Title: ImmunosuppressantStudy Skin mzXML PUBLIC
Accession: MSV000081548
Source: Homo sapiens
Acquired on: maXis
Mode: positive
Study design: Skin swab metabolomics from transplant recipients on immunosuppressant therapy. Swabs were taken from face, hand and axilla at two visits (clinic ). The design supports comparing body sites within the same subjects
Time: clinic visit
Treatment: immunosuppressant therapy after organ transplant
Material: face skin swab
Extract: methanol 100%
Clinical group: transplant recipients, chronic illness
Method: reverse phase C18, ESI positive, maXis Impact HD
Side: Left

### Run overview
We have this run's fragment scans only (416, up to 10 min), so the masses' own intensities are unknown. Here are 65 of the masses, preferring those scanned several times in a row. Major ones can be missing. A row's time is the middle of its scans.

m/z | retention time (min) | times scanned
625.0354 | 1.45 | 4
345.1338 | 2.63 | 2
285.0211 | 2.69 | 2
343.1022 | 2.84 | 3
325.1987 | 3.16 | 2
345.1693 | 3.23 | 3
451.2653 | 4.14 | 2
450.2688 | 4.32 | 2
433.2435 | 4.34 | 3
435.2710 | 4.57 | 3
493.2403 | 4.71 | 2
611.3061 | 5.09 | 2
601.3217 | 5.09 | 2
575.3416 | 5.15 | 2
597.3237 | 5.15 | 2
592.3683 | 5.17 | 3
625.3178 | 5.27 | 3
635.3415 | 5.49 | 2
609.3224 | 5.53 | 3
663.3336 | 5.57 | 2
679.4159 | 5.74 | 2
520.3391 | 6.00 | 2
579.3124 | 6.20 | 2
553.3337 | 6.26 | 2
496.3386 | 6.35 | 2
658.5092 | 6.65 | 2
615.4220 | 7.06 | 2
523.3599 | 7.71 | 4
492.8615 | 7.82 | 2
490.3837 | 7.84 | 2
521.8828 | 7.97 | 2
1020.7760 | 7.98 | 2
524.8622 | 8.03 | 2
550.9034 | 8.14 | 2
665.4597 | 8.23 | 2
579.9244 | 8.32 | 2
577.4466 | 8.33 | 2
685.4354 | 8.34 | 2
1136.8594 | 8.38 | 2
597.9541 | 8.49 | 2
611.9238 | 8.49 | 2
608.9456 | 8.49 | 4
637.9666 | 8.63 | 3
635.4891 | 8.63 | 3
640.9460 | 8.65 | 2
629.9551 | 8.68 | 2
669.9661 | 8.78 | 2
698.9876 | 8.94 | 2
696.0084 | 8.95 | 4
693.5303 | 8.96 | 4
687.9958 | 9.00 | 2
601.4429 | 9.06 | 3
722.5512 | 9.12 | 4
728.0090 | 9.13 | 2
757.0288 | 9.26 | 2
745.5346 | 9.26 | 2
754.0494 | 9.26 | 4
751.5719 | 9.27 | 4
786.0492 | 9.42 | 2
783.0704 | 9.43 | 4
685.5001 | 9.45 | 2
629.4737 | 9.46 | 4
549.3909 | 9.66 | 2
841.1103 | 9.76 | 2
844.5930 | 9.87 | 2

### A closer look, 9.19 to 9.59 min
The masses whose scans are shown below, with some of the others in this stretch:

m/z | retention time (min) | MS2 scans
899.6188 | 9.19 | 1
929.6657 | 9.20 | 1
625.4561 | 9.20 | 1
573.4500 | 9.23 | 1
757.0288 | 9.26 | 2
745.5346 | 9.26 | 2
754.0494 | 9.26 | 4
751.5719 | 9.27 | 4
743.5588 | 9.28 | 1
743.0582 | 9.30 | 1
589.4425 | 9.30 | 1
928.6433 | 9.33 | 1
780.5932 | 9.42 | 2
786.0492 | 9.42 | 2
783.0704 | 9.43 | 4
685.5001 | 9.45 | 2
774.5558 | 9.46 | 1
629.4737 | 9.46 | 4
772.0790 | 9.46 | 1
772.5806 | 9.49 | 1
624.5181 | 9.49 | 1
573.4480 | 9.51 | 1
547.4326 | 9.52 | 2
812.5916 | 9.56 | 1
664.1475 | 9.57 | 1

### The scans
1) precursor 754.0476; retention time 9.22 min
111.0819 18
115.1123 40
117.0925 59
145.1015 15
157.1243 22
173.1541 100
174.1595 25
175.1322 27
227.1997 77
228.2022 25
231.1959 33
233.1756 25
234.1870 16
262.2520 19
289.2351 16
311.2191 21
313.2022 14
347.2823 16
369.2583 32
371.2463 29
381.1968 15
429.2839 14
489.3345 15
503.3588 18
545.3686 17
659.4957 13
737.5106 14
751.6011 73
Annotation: Small ions: 173.1541 C10H21O2+, 145.1015 C11H13+, 115.1123 C7H15O+. No formula scored well. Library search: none.

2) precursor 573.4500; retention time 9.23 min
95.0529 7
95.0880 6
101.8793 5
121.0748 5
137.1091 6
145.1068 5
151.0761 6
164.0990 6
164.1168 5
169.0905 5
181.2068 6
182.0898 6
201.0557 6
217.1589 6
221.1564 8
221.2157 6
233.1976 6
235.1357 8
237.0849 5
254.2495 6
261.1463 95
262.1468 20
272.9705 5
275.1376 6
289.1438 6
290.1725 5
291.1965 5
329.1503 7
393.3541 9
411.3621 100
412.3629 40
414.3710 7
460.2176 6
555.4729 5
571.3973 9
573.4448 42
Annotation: Tentative composition C36H61O5+. A better scan would help confirm this.

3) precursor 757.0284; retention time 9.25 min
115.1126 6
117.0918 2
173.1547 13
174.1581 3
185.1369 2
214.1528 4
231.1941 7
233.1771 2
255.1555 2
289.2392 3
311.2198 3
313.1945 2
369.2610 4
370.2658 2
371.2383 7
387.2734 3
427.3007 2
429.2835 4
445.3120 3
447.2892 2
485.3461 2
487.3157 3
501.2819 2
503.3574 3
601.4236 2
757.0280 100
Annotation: Small ions: 173.1547 C10H21O2+, 117.0918 C6H13O2+, 115.1126 C7H15O+. No formula scored well. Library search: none.

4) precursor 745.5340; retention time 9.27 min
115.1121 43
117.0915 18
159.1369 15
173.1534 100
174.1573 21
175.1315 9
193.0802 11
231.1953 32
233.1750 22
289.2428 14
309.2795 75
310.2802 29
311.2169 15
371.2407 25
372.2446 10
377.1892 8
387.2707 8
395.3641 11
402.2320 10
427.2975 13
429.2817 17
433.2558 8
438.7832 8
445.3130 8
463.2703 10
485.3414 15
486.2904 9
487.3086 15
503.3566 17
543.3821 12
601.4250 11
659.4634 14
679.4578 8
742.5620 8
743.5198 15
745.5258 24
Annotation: Small ions: 117.0915 C6H13O2+, 115.1121 C7H15O+. No formula scored well. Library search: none.

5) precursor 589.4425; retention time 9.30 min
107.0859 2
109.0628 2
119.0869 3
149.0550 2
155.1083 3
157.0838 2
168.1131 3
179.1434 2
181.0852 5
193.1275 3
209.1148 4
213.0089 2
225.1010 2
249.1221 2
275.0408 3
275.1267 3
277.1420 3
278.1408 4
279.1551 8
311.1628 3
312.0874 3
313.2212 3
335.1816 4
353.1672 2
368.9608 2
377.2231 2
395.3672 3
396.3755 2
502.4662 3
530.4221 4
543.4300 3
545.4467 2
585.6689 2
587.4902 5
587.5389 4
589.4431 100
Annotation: Tentative composition C36H61O6+. A better scan would help confirm this.

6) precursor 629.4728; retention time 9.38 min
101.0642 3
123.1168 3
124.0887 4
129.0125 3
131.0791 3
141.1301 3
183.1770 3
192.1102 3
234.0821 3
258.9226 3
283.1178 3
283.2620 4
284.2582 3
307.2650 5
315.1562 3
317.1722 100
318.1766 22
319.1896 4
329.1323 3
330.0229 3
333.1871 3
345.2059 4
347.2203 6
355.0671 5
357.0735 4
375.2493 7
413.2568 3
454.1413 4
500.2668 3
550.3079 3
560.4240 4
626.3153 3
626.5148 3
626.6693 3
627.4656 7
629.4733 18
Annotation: Tentative composition C37H66NaO6+. This ion alone may not settle the call.
Assigned peaks:
- 283.2620 C18H35O2+
- 307.2650 C20H35O2+
- 317.1722 C17H26NaO4+
- 375.2493 C21H36NaO4+
- 629.4733 C37H66NaO6+ precursor

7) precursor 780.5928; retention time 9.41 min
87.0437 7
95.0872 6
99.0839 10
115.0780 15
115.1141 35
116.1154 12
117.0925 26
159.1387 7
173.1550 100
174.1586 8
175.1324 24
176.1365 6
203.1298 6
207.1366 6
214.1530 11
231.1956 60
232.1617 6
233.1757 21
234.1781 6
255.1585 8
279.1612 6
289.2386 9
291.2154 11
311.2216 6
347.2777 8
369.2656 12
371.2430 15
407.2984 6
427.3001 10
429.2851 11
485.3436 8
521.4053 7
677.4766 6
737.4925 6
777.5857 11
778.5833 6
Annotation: Small ions: 159.1387 C9H19O2+, 87.0437 C4H7O2+. No formula scored well. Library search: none.

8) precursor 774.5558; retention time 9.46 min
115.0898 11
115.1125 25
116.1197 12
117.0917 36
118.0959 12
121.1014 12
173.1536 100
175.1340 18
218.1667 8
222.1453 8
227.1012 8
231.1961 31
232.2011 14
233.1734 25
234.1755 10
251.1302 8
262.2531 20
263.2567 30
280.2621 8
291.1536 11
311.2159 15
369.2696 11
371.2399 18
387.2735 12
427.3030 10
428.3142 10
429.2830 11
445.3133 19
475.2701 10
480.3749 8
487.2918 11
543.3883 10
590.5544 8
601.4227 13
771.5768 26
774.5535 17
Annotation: Small ions: 121.1014 C9H13+, 117.0917 C6H13O2+, 115.1125 C7H15O+. No formula scored well. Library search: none.

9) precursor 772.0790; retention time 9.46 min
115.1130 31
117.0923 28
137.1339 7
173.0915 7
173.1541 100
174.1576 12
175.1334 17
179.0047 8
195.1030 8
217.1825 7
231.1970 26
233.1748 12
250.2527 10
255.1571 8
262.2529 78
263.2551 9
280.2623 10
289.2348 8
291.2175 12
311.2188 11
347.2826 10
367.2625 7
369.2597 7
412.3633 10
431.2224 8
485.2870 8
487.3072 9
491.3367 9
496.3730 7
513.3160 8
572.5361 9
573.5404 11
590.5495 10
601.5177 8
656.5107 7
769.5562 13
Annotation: Small ions: 173.1541 C10H21O2+, 173.0915 C7H13N2O3+. No formula scored well. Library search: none.

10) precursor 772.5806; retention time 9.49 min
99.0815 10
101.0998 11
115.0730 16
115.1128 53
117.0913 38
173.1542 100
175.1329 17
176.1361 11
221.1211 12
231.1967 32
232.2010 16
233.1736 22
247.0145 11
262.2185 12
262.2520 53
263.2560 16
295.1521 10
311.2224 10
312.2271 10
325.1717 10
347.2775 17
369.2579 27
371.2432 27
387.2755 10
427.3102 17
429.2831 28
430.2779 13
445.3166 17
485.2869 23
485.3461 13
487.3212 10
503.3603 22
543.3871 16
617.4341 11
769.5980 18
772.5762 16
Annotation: Small ions: 173.1542 C10H21O2+, 117.0913 C6H13O2+, 115.1128 C7H15O+, 99.0815 C6H11O+. No formula scored well. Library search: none.

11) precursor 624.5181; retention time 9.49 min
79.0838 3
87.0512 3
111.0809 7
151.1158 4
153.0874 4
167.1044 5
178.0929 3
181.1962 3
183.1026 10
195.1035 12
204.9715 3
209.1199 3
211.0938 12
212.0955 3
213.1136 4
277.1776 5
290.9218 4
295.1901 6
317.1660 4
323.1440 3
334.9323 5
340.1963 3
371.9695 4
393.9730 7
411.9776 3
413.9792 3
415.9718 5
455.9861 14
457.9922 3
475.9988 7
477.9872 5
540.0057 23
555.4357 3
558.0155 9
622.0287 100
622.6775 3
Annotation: Tentative composition C37H70NO6+. A better scan would help confirm this. Much of the strong signal is not assigned to this ion.

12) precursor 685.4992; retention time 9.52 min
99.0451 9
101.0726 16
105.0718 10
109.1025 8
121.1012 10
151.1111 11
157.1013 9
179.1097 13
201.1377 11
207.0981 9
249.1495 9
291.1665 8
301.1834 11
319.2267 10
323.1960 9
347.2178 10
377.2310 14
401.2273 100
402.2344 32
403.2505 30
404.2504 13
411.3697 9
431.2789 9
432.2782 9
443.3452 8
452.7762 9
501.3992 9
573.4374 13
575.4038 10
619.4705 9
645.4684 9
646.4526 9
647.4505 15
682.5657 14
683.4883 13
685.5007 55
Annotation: Small ions: 157.1013 C12H13+, 121.1012 C9H13+, 99.0451 C5H7O2+. No formula scored well. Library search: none.

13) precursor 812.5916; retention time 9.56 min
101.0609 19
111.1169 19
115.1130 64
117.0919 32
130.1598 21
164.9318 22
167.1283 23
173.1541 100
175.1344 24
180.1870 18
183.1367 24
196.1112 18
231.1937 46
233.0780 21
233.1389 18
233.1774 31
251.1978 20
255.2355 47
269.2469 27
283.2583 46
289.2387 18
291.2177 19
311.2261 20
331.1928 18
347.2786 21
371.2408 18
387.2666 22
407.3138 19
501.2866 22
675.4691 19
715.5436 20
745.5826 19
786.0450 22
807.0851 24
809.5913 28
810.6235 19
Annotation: Small ions: 130.1598 C8H20N+, 117.0919 C6H13O2+, 111.1169 C8H15+. No formula scored well. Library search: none.

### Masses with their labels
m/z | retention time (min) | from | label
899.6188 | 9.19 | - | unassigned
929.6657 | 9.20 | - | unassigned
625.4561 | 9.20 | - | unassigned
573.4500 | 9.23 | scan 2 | tentatively C36H61O5+
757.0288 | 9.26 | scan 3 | unassigned
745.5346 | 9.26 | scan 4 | unassigned
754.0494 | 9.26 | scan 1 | unassigned
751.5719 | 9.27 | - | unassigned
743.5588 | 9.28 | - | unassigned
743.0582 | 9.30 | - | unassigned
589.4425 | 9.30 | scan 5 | tentatively C36H61O6+
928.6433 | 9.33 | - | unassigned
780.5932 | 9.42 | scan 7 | unassigned
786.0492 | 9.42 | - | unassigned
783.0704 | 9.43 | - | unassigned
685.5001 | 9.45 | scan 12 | unassigned
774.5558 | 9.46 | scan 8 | unassigned
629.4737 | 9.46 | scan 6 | tentatively C37H66NaO6+
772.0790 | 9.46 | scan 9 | unassigned
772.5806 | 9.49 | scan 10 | unassigned
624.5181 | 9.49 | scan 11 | tentatively C37H70NO6+ (the spectrum may be mixed)
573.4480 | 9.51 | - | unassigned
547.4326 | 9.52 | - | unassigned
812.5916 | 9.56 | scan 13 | unassigned
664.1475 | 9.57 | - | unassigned